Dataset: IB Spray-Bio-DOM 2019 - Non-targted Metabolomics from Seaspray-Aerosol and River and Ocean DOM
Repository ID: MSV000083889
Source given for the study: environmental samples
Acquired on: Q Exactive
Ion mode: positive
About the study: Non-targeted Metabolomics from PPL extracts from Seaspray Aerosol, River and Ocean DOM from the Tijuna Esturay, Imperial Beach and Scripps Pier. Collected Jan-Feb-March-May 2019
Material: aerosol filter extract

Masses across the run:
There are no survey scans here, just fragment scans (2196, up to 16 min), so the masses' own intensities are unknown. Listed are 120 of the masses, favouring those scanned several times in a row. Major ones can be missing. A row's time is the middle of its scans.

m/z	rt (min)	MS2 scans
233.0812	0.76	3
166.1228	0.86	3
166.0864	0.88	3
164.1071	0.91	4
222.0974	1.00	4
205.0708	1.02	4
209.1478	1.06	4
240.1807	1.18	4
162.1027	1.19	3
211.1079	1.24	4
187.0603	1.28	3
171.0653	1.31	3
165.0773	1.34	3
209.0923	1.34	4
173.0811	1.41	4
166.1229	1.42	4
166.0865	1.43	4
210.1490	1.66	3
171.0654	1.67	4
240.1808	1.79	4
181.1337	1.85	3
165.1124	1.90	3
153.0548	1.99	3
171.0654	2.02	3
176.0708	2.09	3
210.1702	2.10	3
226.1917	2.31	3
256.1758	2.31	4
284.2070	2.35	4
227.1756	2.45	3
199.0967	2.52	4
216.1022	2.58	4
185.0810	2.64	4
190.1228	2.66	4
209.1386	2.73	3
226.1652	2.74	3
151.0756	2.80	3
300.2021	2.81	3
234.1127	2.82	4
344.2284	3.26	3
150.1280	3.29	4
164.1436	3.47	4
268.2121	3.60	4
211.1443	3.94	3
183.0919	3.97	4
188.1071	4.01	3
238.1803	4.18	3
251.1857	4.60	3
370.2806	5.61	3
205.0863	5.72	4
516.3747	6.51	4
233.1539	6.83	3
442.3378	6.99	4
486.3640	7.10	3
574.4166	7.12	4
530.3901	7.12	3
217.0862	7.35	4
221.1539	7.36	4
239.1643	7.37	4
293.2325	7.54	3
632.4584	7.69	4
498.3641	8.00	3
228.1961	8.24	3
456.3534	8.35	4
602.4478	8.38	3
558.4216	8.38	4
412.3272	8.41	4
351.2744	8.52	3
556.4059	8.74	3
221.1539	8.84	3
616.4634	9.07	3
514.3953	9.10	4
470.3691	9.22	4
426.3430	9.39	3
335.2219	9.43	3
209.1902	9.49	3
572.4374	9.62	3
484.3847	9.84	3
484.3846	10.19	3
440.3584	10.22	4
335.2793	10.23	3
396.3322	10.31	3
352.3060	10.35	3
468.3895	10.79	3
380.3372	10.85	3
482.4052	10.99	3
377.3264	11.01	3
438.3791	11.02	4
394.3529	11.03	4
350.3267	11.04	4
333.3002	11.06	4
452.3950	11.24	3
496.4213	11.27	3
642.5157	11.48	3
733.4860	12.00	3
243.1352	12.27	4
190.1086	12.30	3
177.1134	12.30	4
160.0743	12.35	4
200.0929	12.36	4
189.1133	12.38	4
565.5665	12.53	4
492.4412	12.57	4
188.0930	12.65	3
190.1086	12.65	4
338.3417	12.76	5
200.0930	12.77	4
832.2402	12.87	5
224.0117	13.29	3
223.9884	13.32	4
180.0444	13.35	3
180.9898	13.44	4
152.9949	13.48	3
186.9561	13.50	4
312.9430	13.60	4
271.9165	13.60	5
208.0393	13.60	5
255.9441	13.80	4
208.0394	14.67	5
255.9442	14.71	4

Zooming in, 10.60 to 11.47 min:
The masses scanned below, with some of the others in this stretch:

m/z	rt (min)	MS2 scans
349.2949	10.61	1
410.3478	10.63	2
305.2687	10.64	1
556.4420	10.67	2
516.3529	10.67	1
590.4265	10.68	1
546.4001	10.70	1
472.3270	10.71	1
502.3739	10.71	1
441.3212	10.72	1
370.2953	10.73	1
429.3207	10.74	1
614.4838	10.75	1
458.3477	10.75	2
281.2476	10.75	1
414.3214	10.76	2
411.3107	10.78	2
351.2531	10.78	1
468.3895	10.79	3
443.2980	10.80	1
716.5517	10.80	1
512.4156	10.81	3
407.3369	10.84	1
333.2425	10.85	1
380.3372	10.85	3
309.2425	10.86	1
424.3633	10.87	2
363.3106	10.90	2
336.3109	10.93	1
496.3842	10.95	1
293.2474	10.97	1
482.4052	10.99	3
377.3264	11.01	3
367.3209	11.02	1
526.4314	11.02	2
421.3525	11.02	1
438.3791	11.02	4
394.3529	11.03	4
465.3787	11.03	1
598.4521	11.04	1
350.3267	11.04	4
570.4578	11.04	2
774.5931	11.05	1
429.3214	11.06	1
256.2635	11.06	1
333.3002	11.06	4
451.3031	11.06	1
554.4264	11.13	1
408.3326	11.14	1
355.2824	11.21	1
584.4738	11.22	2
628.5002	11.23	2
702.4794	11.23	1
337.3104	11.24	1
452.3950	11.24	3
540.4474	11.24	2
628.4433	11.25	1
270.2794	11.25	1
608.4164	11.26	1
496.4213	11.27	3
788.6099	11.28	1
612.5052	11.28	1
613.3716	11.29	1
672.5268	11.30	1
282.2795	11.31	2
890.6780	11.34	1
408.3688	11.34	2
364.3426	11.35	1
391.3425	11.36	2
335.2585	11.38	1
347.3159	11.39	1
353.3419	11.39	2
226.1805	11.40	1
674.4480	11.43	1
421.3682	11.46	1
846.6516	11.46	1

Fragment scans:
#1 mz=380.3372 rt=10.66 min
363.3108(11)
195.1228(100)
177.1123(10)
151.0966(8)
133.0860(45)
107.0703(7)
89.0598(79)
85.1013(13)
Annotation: [M+NH4]+ of C20H42O5; probably 3,6,9,12-Tetraoxatetracosan-1-ol, CCCCCCCCCCCCOCCOCCOCCOCCO or a near isomer. Confidence 0.83.
Annotated peaks:
  363.3108: C20H43O5+ (NH3 lost)
  195.1228: C8H19O5+ (C12H27N lost)
  151.0966: C6H15O4+
  107.0703: C4H11O3+
  85.1013: C6H13+

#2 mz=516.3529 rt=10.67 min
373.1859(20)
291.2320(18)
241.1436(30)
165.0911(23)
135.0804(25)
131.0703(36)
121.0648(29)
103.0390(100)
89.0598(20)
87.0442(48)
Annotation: [M+NH4]+ of C27H46O8; a weak lead is CCCCCCCCCc1ccc(OCCOCCOCCOCCOCCOCC(=O)O)cc1 or something close to it. Confidence 0.52.
Chance of each structure for C27H46O8 [M+NH4]+:
  CCCCCCCCCc1ccc(OCCOCCOCCOCCOCCOCC(=O)O)cc1, p=42%
  CCC(C)CCC(CC)c1ccc(OCCOCCOCCOCCOCCOCC(=O)O)cc1, p=8%
  other, p=50%
Annotated peaks:
  373.1859: C18H29O8+ (C9H21N lost)
  291.2320: C19H31O2+
  241.1436: C13H21O4+
  165.0911: C10H13O2+
  135.0804: C9H11O+
  131.0703: C6H11O3+
  121.0648: C8H9O+
  103.0390: C4H7O3+
  87.0442: C4H7O2+

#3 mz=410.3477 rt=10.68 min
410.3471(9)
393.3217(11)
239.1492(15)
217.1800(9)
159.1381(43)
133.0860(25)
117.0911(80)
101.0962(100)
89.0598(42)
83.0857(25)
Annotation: [M+NH4]+ of C21H44O6; a weak lead is 2-[2-[2-[2-(2-undecoxyethoxy)ethoxy]ethoxy]ethoxy]ethanol, CCCCCCCCCCCOCCOCCOCCOCCOCCO or something close to it. Confidence 0.52.
Chance of each structure for C21H44O6 [M+NH4]+:
  2-[2-[2-[2-(2-undecoxyethoxy)ethoxy]ethoxy]ethoxy]ethanol, CCCCCCCCCCCOCCOCCOCCOCCOCCO, p=42%
  other, p=58%
Annotated peaks:
  410.3471: C21H48NO6+ precursor
  393.3217: C21H45O6+ (NH3 lost)
  239.1492: C10H23O6+ (C11H25N lost)
  217.1800: C12H25O3+
  159.1381: C9H19O2+
  117.0911: C6H13O2+
  101.0962: C6H13O+
  83.0857: C6H11+

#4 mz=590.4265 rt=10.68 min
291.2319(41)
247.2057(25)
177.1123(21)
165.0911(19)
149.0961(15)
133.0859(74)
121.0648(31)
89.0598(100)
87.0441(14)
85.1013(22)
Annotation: [M+NH4]+ of C31H56O9; a weak lead is CCCCCCCCCc1ccc(OCCOCCOCCOCCOCCOCCOCCOCCO)cc1 or something close to it. Confidence 0.52.
Chance of each structure for C31H56O9 [M+NH4]+:
  CCCCCCCCCc1ccc(OCCOCCOCCOCCOCCOCCOCCOCCO)cc1, p=30%
  CCCCCCC(C)(C)c1ccc(OCCOCCOCCOCCOCCOCCOCCOCCO)cc1, p=20%
  other, p=50%
Annotated peaks:
  291.2319: C19H31O2+
  247.2057: C17H27O+
  165.0911: C10H13O2+
  149.0961: C10H13O+
  121.0648: C8H9O+
  87.0441: C4H7O2+
  85.1013: C6H13+

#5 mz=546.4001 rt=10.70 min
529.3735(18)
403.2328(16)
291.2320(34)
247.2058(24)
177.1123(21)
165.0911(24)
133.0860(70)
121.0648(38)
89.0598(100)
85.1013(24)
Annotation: [M+NH4]+ of C29H52O8; a weak lead is CCCCCCCCCc1ccc(OCCOCCOCCOCCOCCOCCOCCO)cc1 or something close to it. Confidence 0.52.
Chance of each structure for C29H52O8 [M+NH4]+:
  CCCCCCCCCc1ccc(OCCOCCOCCOCCOCCOCCOCCO)cc1, p=22%
  CCCCCCC(C)(C)c1ccc(OCCOCCOCCOCCOCCOCCOCCO)cc1, p=18%
  other, p=60%
Annotated peaks:
  529.3735: C29H53O8+ (NH3 lost)
  403.2328: C20H35O8+ (C9H21N lost)
  291.2320: C19H31O2+
  247.2058: C17H27O+
  165.0911: C10H13O2+
  121.0648: C8H9O+
  85.1013: C6H13+

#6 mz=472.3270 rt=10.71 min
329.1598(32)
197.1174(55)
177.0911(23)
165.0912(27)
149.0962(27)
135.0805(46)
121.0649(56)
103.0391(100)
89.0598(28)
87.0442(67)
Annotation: [M+NH4]+ of C25H42O7; a weak lead is CCCCCCCCCc1ccc(OCCOCCOCCOCCOCC(=O)O)cc1 or something close to it. Confidence 0.52.
Chance of each structure for C25H42O7 [M+NH4]+:
  CCCCCCCCCc1ccc(OCCOCCOCCOCCOCC(=O)O)cc1, p=21%
  CCC(C)CCC(CC)c1ccc(OCCOCCOCCOCCOCC(=O)O)cc1, p=9%
  CCCCCCC(C)(C)c1ccc(OCCOCCOCCOCCOCC(=O)O)cc1 (in silico), p=5%
  other, p=65%
Annotated peaks:
  329.1598: C16H25O7+ (C9H21N lost)
  197.1174: C11H17O3+
  177.0911: C11H13O2+
  165.0912: C10H13O2+
  149.0962: C10H13O+
  135.0805: C9H11O+
  121.0649: C8H9O+
  103.0391: C4H7O3+
  87.0442: C4H7O2+

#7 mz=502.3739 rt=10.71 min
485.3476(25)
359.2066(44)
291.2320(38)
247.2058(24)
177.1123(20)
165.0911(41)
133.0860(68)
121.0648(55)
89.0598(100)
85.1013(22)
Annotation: Likely formula C27H48O7 ([M+NH4]+, ion C27H52NO7+). Confidence 1.00.
Chance of each structure for C27H48O7 [M+NH4]+:
  CCCCCCC(C)(C)c1ccc(OCCOCCOCCOCCOCCOCCO)cc1, p=21%
  CCCCCCCCCc1ccc(OCCOCCOCCOCCOCCOCCO)cc1, p=14%
  other, p=65%
Annotated peaks:
  485.3476: C27H49O7+ (NH3 lost)
  359.2066: C18H31O7+ (C9H21N lost)
  247.2058: C17H27O+
  165.0911: C10H13O2+
  121.0648: C8H9O+
  85.1013: C6H13+

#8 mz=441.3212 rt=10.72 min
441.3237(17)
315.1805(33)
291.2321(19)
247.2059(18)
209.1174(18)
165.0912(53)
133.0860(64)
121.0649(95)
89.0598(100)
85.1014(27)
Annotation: Likely formula C25H44O6 ([M+H]+, ion C25H45O6+). Confidence 0.98.
Chance of each structure for C25H44O6 [M+H]+:
  CCCCCCC(C)(C)c1ccc(OCCOCCOCCOCCOCCO)cc1, p=23%
  CCCCCCCCCc1ccc(OCCOCCOCCOCCOCCO)cc1, p=22%
  other, p=55%
Annotated peaks:
  441.3237: C25H45O6+ precursor
  315.1805: C16H27O6+ (C9H18 lost)
  291.2321: C19H31O2+ (C6H14O4 lost)
  247.2059: C17H27O+ (C8H18O5 lost)
  209.1174: C12H17O3+
  165.0912: C10H13O2+
  121.0649: C8H9O+
  85.1014: C6H13+

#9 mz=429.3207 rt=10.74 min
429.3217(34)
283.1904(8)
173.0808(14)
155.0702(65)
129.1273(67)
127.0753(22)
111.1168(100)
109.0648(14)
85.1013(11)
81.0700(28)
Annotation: Tentative composition C24H45O6+. Another ion of the same compound would help confirm this. Confidence 0.74.
Annotated peaks:
  429.3217: C24H45O6+ precursor
  283.1904: C16H27O4+ (C8H18O2 lost)
  173.0808: C8H13O4+
  155.0702: C8H11O3+
  129.1273: C8H17O+
  127.0753: C7H11O2+
  111.1168: C8H15+
  109.0648: C7H9O+
  85.1013: C6H13+
  81.0700: C6H9+

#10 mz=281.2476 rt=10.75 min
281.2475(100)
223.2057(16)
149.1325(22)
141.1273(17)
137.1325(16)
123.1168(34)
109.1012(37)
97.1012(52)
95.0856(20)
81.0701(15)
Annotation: Ion formula C18H33O2+; adduct and structure open. Confidence 1.00.
Annotated peaks:
  281.2475: C18H33O2+ precursor
  223.2057: C15H27O+ (C3H6O lost)
  149.1325: C11H17+ (C7H16O2 lost)
  141.1273: C9H17O+ (C9H16O lost)
  137.1325: C10H17+ (C8H16O2 lost)
  123.1168: C9H15+ (C9H18O2 lost)
  109.1012: C8H13+ (C10H20O2 lost)
  97.1012: C7H13+ (C11H20O2 lost)
  95.0856: C7H11+ (C11H22O2 lost)
  81.0701: C6H9+

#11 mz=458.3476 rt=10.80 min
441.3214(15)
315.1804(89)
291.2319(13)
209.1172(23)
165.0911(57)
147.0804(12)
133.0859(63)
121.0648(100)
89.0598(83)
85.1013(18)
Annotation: Appears at about the same time as scan 8, and the two masses fit one molecule, C25H44O6, as [M+H]+ there and [M+NH4]+ here. So this ion is probably C25H48NO6+.
Chance of each structure for C25H44O6 [M+NH4]+:
  CCCCCCC(C)(C)c1ccc(OCCOCCOCCOCCOCCO)cc1, p=28%
  CCCCCCCCCc1ccc(OCCOCCOCCOCCOCCO)cc1, p=14%
  other, p=58%
Annotated peaks:
  441.3214: C25H45O6+ (NH3 lost)
  315.1804: C16H27O6+ (C9H21N lost)
  209.1172: C12H17O3+
  165.0911: C10H13O2+
  147.0804: C10H11O+
  121.0648: C8H9O+
  85.1013: C6H13+

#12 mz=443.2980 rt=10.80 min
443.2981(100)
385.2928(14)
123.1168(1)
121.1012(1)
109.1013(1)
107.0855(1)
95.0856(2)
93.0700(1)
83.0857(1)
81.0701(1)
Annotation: Likely formula C22H44O7 ([M+Na]+, ion C22H44NaO7+). Another ion of the same compound would help confirm this. Confidence 0.74.
Annotated peaks:
  443.2981: C22H44NaO7+ precursor
  385.2928: C20H42NaO5+ (C2H2O2 lost)
  123.1168: C9H15+
  121.1012: C9H13+
  109.1013: C8H13+
  107.0855: C8H11+
  95.0856: C7H11+
  93.0700: C7H9+
  83.0857: C6H11+
  81.0701: C6H9+

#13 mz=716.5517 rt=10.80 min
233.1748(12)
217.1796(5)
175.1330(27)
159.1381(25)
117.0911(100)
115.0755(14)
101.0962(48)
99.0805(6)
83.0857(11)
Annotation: Likely formula C36H74O12 ([M+NH4]+, ion C36H78NO12+). Confidence 0.95. Likely class: Organooxygen compounds.
Chance of each structure for C36H74O12 [M+NH4]+:
  CC(O)COC(C)COC(C)COC(C)COC(C)COC(C)COC(C)COC(C)COC(C)COC(C)COC(C)COC(C)C (in silico), p=10%
  other, p=90%
Annotated peaks:
  233.1748: C12H25O4+
  217.1796: C12H25O3+
  175.1330: C9H19O3+
  159.1381: C9H19O2+
  117.0911: C6H13O2+
  115.0755: C6H11O2+
  101.0962: C6H13O+
  99.0805: C6H11O+
  83.0857: C6H11+

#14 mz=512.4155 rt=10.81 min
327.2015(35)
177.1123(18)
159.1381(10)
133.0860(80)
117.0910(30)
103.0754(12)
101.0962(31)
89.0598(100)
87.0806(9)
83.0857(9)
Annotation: [M+NH4]+ of C26H54O8; a weak lead is Dodecylheptaglycol, CCCCCCCCCCCCOCCOCCOCCOCCOCCOCCOCCO or something close to it. Confidence 0.50.
Annotated peaks:
  327.2015: C14H31O8+ (C12H27N lost)
  177.1123: C8H17O4+
  159.1381: C9H19O2+
  133.0860: C6H13O3+
  117.0910: C6H13O2+
  103.0754: C5H11O2+
  101.0962: C6H13O+
  89.0598: C4H9O2+
  87.0806: C5H11O+
  83.0857: C6H11+

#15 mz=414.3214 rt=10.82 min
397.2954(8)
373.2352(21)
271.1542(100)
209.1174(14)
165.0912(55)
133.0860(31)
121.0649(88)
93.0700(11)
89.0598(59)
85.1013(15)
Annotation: Likely formula C23H40O5 ([M+NH4]+, ion C23H44NO5+). Confidence 0.99.
Annotated peaks:
  397.2954: C23H41O5+ (NH3 lost)
  271.1542: C14H23O5+ (C9H21N lost)
  209.1174: C12H17O3+
  165.0912: C10H13O2+
  121.0649: C8H9O+
  93.0700: C7H9+
  85.1013: C6H13+

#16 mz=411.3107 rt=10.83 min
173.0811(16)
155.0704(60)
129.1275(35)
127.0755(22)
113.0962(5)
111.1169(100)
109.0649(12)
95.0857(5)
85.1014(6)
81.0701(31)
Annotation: Ion formula C24H43O5+; adduct and structure open. Confidence 0.91.
Annotated peaks:
  173.0811: C8H13O4+
  155.0704: C8H11O3+
  129.1275: C8H17O+
  127.0755: C7H11O2+
  113.0962: C7H13O+
  111.1169: C8H15+
  109.0649: C7H9O+
  95.0857: C7H11+
  85.1014: C6H13+
  81.0701: C6H9+

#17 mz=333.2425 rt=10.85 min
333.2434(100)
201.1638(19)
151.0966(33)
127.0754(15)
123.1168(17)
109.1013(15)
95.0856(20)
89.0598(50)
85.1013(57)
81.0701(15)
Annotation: Ion formula C21H33O3+; adduct and structure open. Confidence 0.99.
Annotated peaks:
  333.2434: C21H33O3+ precursor
  201.1638: C15H21+ (C6H12O3 lost)
  127.0754: C7H11O2+
  123.1168: C9H15+
  109.1013: C8H13+
  95.0856: C7H11+
  85.1013: C6H13+
  81.0701: C6H9+

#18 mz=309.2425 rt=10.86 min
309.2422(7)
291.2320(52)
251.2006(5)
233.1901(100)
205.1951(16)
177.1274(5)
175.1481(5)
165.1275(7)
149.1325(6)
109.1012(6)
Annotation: Ion formula C19H33O3+; adduct and structure open. Confidence 0.99.
Annotated peaks:
  309.2422: C19H33O3+ precursor
  291.2320: C19H31O2+ (H2O lost)
  251.2006: C16H27O2+ (C3H6O lost)
  233.1901: C16H25O+ (C3H8O2 lost)
  205.1951: C15H25+ (C4H8O3 lost)
  177.1274: C12H17O+ (C7H16O2 lost)
  175.1481: C13H19+ (C6H14O3 lost)
  165.1275: C11H17O+ (C8H16O2 lost)
  149.1325: C11H17+ (C8H16O3 lost)
  109.1012: C8H13+

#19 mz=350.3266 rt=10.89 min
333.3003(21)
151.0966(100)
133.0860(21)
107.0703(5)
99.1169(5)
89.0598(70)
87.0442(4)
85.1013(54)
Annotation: [M+NH4]+ of C19H40O4; a weak lead is 2-[2-(2-tridecoxyethoxy)ethoxy]ethanol, CCCCCCCCCCCCCOCCOCCOCCO or something close to it. Confidence 0.57.
Annotated peaks:
  333.3003: C19H41O4+ (NH3 lost)
  151.0966: C6H15O4+ (C13H29N lost)
  107.0703: C4H11O3+
  99.1169: C7H15+
  87.0442: C4H7O2+
  85.1013: C6H13+

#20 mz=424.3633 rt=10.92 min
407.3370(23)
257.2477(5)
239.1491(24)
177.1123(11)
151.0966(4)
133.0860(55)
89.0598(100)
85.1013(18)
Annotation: [M+NH4]+ of C22H46O6; probably Laureth-5, CCCCCCCCCCCCOCCOCCOCCOCCOCCO or a near isomer. Confidence 0.82.
Annotated peaks:
  407.3370: C22H47O6+ (NH3 lost)
  239.1491: C10H23O6+ (C12H27N lost)
  151.0966: C6H15O4+
  85.1013: C6H13+

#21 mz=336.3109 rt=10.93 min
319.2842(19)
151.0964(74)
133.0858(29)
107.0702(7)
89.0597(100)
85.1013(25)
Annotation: [M+NH4]+ of C18H38O4; probably Triethylene Glycol Monododecyl Ether, CCCCCCCCCCCCOCCOCCOCCO or a near isomer. Confidence 0.72.
Annotated peaks:
  319.2842: C18H39O4+ (NH3 lost)
  151.0964: C6H15O4+ (C12H27N lost)
  107.0702: C4H11O3+
  85.1013: C6H13+

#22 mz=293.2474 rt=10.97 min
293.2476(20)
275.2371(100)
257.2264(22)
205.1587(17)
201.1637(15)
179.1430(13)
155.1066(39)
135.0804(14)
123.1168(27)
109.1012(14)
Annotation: Likely formula C19H32O2 ([M+H]+, ion C19H33O2+). Confidence 0.89.
Annotated peaks:
  293.2476: C19H33O2+ precursor
  275.2371: C19H31O+ (H2O lost)
  257.2264: C19H29+ (2 H2O lost)
  205.1587: C14H21O+ (C5H12O lost)
  179.1430: C12H19O+ (C7H14O lost)
  155.1066: C9H15O2+ (C10H18 lost)
  135.0804: C9H11O+ (C10H22O lost)
  123.1168: C9H15+ (C10H18O2 lost)
  109.1012: C8H13+ (C11H20O2 lost)

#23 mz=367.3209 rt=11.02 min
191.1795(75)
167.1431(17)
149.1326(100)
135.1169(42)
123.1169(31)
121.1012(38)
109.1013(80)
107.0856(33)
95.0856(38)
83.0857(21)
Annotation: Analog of FA 20:2; mass difference +58.0419, +C3H6O. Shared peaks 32, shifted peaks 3. So [M+H]+ of C23H42O3. The link is tentative.
Annotated peaks:
  191.1795: C14H23+ (C9H20O3 lost)
  167.1431: C11H19O+
  149.1326: C11H17+
  135.1169: C10H15+
  123.1169: C9H15+
  121.1012: C9H13+
  109.1013: C8H13+
  107.0856: C8H11+
  95.0856: C7H11+
  83.0857: C6H11+

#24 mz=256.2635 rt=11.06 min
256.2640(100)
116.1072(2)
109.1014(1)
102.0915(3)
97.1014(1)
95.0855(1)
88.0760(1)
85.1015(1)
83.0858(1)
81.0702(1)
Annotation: Likely formula C16H33NO ([M+H]+, ion C16H34NO+). Confidence 0.91.
Chance of each structure for C16H33NO [M+H]+:
  Palmitamide, CCCCCCCCCCCCCCCC(N)=O, p=14%
  amylamine-C11:0, CCCCCCCCCCC(=O)NCCCCC, p=4%
  N-methylpentadecanamide, CCCCCCCCCCCCCCC(=O)NC, p=4%
  N,N-dimethyltetradecanamide, CCCCCCCCCCCCCC(=O)N(C)C, p=3%
  other, p=75%
Annotated peaks:
  256.2640: C16H34NO+ precursor
  116.1072: C6H14NO+ (C10H20 lost)
  109.1014: C8H13+
  102.0915: C5H12NO+ (C11H22 lost)
  97.1014: C7H13+ (C9H21NO lost)
  95.0855: C7H11+
  88.0760: C4H10NO+ (C12H24 lost)
  85.1015: C6H13+ (C10H21NO lost)
  83.0858: C6H11+ (C10H23NO lost)
  81.0702: C6H9+

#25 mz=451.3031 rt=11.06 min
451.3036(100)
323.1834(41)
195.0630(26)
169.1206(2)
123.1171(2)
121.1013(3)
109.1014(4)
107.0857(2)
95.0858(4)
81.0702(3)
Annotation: Likely formula C24H44O6 ([M+Na]+, ion C24H44NaO6+). Confidence 0.95. Likely class: Fatty Acyls.
Annotated peaks:
  451.3036: C24H44NaO6+ precursor
  323.1834: C16H28NaO5+ (C8H16O lost)
  195.0630: C8H12NaO4+
  169.1206: C8H18NaO2+
  123.1171: C9H15+
  121.1013: C9H13+
  109.1014: C8H13+
  107.0857: C8H11+
  95.0858: C7H11+
  81.0702: C6H9+

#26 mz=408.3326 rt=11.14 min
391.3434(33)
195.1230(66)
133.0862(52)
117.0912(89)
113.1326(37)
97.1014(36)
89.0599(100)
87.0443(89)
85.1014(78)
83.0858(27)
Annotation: Likely formula C21H42O6 ([M+NH4]+, ion C21H46NO6+). Confidence 0.94.
Annotated peaks:
  195.1230: C8H19O5+
  117.0912: C6H13O2+
  113.1326: C8H17+
  97.1014: C7H13+
  87.0443: C4H7O2+
  85.1014: C6H13+
  83.0858: C6H11+

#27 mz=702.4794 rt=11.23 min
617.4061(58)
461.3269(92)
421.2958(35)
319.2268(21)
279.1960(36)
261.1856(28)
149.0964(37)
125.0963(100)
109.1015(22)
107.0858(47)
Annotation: Likely formula C37H64O11 ([M+NH4]+, ion C37H68NO11+). Confidence 0.98.
Chance of each structure for C37H64O11 [M+NH4]+:
  CCC1(C2OC(C3OC(O)(CO)C(C)CC3C)CC2C)CCC(C2(C)CCC3(CC(O)C(C)C(C(C)C(OC)C(C)C(=O)OC)O3)O2)O1, p=12%
  CCC1(C2OC(C3OC(CO)(OC)C(C)CC3C)CC2C)CCC(C2(C)CCC3(CC(O)C(C)C(C(C)C(OC)C(C)C(=O)O)O3)O2)O1, p=4%
  CCC1(C2CCC(CC)(C3OC(C4OC(O)(CO)C(C)CC4C)CC3C)O2)CCC2(CC(O)C(C)C(C(C)C(OC)C(C)C(=O)O)O2)O1, p=3%
  other, p=81%
Annotated peaks:
  617.4061: C36H57O8+
  421.2958: C25H41O5+
  319.2268: C20H31O3+
  279.1960: C17H27O3+
  261.1856: C17H25O2+
  149.0964: C10H13O+
  125.0963: C8H13O+
  109.1015: C8H13+
  107.0858: C8H11+

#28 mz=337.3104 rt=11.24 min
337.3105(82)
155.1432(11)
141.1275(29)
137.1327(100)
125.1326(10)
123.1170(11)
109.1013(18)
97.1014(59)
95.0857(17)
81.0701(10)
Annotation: Ion formula C22H41O2+; adduct and structure open. Confidence 0.95.
Annotated peaks:
  337.3105: C22H41O2+ precursor
  155.1432: C10H19O+ (C12H22O lost)
  141.1275: C9H17O+ (C13H24O lost)
  137.1327: C10H17+
  125.1326: C9H17+
  123.1170: C9H15+
  109.1013: C8H13+
  97.1014: C7H13+
  95.0857: C7H11+
  81.0701: C6H9+

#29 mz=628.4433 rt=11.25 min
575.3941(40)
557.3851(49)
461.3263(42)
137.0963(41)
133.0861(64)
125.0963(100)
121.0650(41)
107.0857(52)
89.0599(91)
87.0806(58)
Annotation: Likely formula C34H58O9 ([M+NH4]+, ion C34H62NO9+). Confidence 0.96.
Chance of each structure for C34H58O9 [M+NH4]+:
  CCC(C(=O)C(C)C(O)C(C)C1OC(O)(CC(=O)O)C(C)CC1C)C1OC(C)(C23OC(CC)C(CC)(CC2C)O3)CC1C, p=18%
  CCC(=O)C(C)C1OC2(CCC(C)(C3CCC(CC)(C4OC(C5OC(O)(CO)C(C)CC5C)CC4C)O3)O2)CC(O)C1C, p=5%
  other, p=77%
Annotated peaks:
  575.3941: C34H55O7+ (2 H2O + NH3 lost)
  557.3851: C34H53O6+
  137.0963: C9H13O+
  125.0963: C8H13O+
  121.0650: C8H9O+
  107.0857: C8H11+
  87.0806: C5H11O+

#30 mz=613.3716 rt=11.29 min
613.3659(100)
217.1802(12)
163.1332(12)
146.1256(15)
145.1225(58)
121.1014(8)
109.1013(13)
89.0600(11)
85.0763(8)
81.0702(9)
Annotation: Low-mass fragments fit 163.1332 C8H19O3+, 145.1225 C8H17O2+, 121.1014 C9H13+, 109.1013 C8H13+, 89.0600 C4H9O2+, 85.0763 C4H9N2+, 81.0702 C6H9+. Commonly read as 89.0600 (polyethylene glycol unit), though other structures fit. No confident formula. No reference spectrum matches.

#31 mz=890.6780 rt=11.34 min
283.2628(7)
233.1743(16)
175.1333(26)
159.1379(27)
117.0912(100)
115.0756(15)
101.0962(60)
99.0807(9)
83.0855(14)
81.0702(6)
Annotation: Low-mass fragments fit 159.1379 C9H19O2+, 117.0912 C6H13O2+, 115.0756 C6H11O2+, 101.0962 C6H13O+, 99.0807 C6H11O+, 83.0855 C6H11+, 81.0702 C6H9+. No confident formula. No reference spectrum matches.

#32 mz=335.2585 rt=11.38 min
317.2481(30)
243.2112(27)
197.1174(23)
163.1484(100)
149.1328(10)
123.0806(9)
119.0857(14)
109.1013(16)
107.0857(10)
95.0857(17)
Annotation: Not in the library, but it fragments like Grindelic acid (CC1=CCC2C(C)(C)CCCC2(C)C12CCC(C)(CC(=O)O)O2) offset by +14.0157 = +CH2. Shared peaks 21, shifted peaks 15. That gives C21H34O3 ([M+H]+). Suggests one more CH2 (methylated form or homolog). The scaffold is a hypothesis.
Annotated peaks:
  317.2481: C21H33O2+ (H2O lost)
  243.2112: C18H27+ (C3H8O3 lost)
  197.1174: C11H17O3+ (C10H18 lost)
  163.1484: C12H19+ (C9H16O3 lost)
  149.1328: C11H17+ (C10H18O3 lost)
  123.0806: C8H11O+
  119.0857: C9H11+
  109.1013: C8H13+
  107.0857: C8H11+
  95.0857: C7H11+

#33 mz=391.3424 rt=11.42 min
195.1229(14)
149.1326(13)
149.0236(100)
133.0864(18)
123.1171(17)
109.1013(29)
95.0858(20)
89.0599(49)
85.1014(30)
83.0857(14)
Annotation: Likely formula C22H46O5 ([M+H]+, ion C22H47O5+). Confidence 0.91.
Chance of each structure for C22H46O5 [M+H]+:
  2-[2-[2-(2-tetradecoxyethoxy)ethoxy]ethoxy]ethanol, CCCCCCCCCCCCCCOCCOCCOCCOCCO, p=8%
  CCCCCCCCCCOCC(C)OCC(C)OCC(C)OCC(C)O, p=4%
  other, p=88%
Annotated peaks:
  195.1229: C8H19O5+ (C14H28 lost)
  149.1326: C11H17+
  123.1171: C9H15+
  109.1013: C8H13+
  95.0858: C7H11+
  85.1014: C6H13+
  83.0857: C6H11+

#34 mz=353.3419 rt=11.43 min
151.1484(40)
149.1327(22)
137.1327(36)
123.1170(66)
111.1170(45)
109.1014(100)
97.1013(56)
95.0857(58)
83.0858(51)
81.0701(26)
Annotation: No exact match. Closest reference: FA 22:1 ([M+H]+ 339.3258), shifted by +14.0157 (+CH2). 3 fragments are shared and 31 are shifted. Likely C23H44O2, observed as [M+H]+. Probably one more CH2 (methylated form or homolog); the site is not known. Treat the relationship as a lead only.
Annotated peaks:
  151.1484: C11H19+
  149.1327: C11H17+
  137.1327: C10H17+
  123.1170: C9H15+
  111.1170: C8H15+
  109.1014: C8H13+
  97.1013: C7H13+
  95.0857: C7H11+
  83.0858: C6H11+
  81.0701: C6H9+

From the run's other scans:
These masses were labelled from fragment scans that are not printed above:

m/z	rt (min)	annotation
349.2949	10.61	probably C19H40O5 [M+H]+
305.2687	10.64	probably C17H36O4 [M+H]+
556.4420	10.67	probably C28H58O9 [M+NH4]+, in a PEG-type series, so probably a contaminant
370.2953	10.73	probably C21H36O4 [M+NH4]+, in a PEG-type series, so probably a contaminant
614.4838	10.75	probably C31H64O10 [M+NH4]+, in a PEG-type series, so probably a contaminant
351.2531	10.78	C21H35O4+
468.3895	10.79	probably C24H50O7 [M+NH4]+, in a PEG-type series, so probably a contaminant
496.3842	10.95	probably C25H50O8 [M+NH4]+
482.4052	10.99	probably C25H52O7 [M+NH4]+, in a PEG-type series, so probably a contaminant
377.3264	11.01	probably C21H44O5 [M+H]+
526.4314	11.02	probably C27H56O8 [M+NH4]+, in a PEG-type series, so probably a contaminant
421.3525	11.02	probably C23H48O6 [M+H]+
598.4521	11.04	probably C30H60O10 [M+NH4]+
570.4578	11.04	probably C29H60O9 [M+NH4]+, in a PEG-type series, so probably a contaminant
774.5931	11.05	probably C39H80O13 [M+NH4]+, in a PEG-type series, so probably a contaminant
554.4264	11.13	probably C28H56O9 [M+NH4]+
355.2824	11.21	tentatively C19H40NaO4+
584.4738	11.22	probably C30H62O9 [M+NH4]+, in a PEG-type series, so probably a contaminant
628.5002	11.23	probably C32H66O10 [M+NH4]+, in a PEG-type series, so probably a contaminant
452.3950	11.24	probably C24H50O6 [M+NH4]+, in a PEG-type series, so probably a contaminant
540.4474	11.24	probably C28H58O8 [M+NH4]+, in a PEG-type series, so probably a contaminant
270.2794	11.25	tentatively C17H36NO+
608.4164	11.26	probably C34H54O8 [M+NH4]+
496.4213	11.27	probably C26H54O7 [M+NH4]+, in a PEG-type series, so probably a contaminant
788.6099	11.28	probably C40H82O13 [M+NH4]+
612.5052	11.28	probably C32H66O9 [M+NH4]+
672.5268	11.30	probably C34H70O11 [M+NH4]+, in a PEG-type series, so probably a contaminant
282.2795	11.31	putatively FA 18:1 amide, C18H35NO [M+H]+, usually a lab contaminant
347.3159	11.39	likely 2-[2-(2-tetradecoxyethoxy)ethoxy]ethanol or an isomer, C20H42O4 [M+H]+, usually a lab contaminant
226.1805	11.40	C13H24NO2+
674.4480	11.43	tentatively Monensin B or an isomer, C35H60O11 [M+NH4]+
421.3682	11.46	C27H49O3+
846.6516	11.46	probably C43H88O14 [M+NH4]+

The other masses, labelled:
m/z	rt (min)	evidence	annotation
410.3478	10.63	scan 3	tentatively 2-[2-[2-[2-(2-undecoxyethoxy)ethoxy]ethoxy]ethoxy]ethanol or an isomer, C21H44O6 [M+NH4]+, usually a lab contaminant
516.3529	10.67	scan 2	tentatively CCCCCCCCCc1ccc(OCCOCCOCCOCCOCCOCC(=O)O)cc1 or an isomer, C27H46O8 [M+NH4]+, usually a lab contaminant
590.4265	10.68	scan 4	tentatively CCCCCCCCCc1ccc(OCCOCCOCCOCCOCCOCCOCCOCCO)cc1 or an isomer, C31H56O9 [M+NH4]+, usually a lab contaminant
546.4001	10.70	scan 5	tentatively CCCCCCCCCc1ccc(OCCOCCOCCOCCOCCOCCOCCO)cc1 or an isomer, C29H52O8 [M+NH4]+, usually a lab contaminant
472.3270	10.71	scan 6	tentatively CCCCCCCCCc1ccc(OCCOCCOCCOCCOCC(=O)O)cc1 or an isomer, C25H42O7 [M+NH4]+, usually a lab contaminant
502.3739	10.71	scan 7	probably C27H48O7 [M+NH4]+, in a PEG-type series, so probably a contaminant
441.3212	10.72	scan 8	probably C25H44O6 [M+H]+
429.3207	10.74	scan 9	tentatively C24H45O6+
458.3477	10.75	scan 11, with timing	probably [M+NH4]+ of the molecule that gives 441.3212 (C25H44O6)
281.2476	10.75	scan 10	C18H33O2+
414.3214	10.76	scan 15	probably C23H40O5 [M+NH4]+, in a PEG-type series, so probably a contaminant
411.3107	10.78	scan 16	C24H43O5+
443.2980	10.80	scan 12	probably C22H44O7 [M+Na]+
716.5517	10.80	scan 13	probably C36H74O12 [M+NH4]+, in a PEG-type series, so probably a contaminant
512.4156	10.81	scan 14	tentatively Dodecylheptaglycol or an isomer, C26H54O8 [M+NH4]+, usually a lab contaminant
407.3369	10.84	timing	probably [M+H]+ of the molecule that gives 424.3633 (likely Laureth-5 or an isomer), usually a lab contaminant
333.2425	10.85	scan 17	C21H33O3+
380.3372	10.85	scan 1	likely 3,6,9,12-Tetraoxatetracosan-1-ol or an isomer, C20H42O5 [M+NH4]+, usually a lab contaminant
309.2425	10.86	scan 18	C19H33O3+
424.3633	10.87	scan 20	likely Laureth-5 or an isomer, C22H46O6 [M+NH4]+, usually a lab contaminant
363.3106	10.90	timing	probably [M+H]+ of the molecule that gives 380.3372 (likely 3,6,9,12-Tetraoxatetracosan-1-ol or an isomer), usually a lab contaminant
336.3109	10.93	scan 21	likely Triethylene Glycol Monododecyl Ether or an isomer, C18H38O4 [M+NH4]+, usually a lab contaminant
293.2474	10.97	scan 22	probably C19H32O2 [M+H]+
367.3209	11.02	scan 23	probably C23H42O3 [M+H]+
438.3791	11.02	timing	probably [M+NH4]+ of the molecule that gives 421.3525 (C23H48O6)
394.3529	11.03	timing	probably [M+NH4]+ of the molecule that gives 377.3264 (C21H44O5)
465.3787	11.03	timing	probably [M+H]+ of the molecule that gives 482.4052 (C25H52O7), in a PEG-type series, so probably a contaminant
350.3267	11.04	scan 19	tentatively 2-[2-(2-tridecoxyethoxy)ethoxy]ethanol or an isomer, C19H40O4 [M+NH4]+, usually a lab contaminant
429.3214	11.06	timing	probably [M+H]+ of the molecule that gives 451.3031 (C24H44O6)
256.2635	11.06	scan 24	probably C16H33NO [M+H]+
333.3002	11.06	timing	probably [M+H]+ of the molecule that gives 350.3267 (tentatively 2-[2-(2-tridecoxyethoxy)ethoxy]ethanol or an isomer), usually a lab contaminant
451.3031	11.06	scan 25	probably C24H44O6 [M+Na]+
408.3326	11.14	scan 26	probably C21H42O6 [M+NH4]+
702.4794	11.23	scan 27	probably C37H64O11 [M+NH4]+
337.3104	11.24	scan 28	C22H41O2+
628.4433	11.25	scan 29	probably C34H58O9 [M+NH4]+
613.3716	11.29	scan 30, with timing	probably [M+Na]+ of the molecule that gives 608.4164 (C34H54O8)
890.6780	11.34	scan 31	unassigned
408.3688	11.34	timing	probably [M+NH4]+ of the molecule that gives 391.3425 (C22H46O5)
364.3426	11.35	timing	probably [M+NH4]+ of the molecule that gives 347.3159 (likely 2-[2-(2-tetradecoxyethoxy)ethoxy]ethanol or an isomer), usually a lab contaminant
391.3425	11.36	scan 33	probably C22H46O5 [M+H]+
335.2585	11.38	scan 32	probably C21H34O3 [M+H]+
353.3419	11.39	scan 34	probably C23H44O2 [M+H]+

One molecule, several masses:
- At 10.72 min, 2 masses probably come from one molecule, C25H44O6: 441.3212 [M+H]+ and 458.3477 [M+NH4]+.
- At 10.85 min, 2 masses probably come from one molecule, likely 3,6,9,12-Tetraoxatetracosan-1-ol or an isomer (C20H42O5), usually a lab contaminant: 380.3372 [M+NH4]+ and 363.3106 [M+H]+.
- At 10.87 min, 2 masses probably come from one molecule, likely Laureth-5 or an isomer (C22H46O6), usually a lab contaminant: 424.3633 [M+NH4]+ and 407.3369 [M+H]+.
- At 10.99 min, 2 masses probably come from one molecule, C25H52O7, in a PEG-type series, so probably a contaminant: 482.4052 [M+NH4]+ and 465.3787 [M+H]+.
- At 11.01 min, 2 masses probably come from one molecule, C21H44O5: 377.3264 [M+H]+ and 394.3529 [M+NH4]+.
- At 11.02 min, 2 masses probably come from one molecule, C23H48O6: 421.3525 [M+H]+ and 438.3791 [M+NH4]+.
- At 11.04 min, 2 masses probably come from one molecule, tentatively 2-[2-(2-tridecoxyethoxy)ethoxy]ethanol or an isomer (C19H40O4), usually a lab contaminant: 350.3267 [M+NH4]+ and 333.3002 [M+H]+.
- At 11.06 min, 2 masses probably come from one molecule, C24H44O6: 451.3031 [M+Na]+ and 429.3214 [M+H]+.
- At 11.26 min, 2 masses probably come from one molecule, C34H54O8: 608.4164 [M+NH4]+ and 613.3716 [M+Na]+.
- At 11.36 min, 2 masses probably come from one molecule, C22H46O5: 391.3425 [M+H]+ and 408.3688 [M+NH4]+.
- At 11.39 min, 2 masses probably come from one molecule, likely 2-[2-(2-tetradecoxyethoxy)ethoxy]ethanol or an isomer (C20H42O4), usually a lab contaminant: 347.3159 [M+H]+ and 364.3426 [M+NH4]+.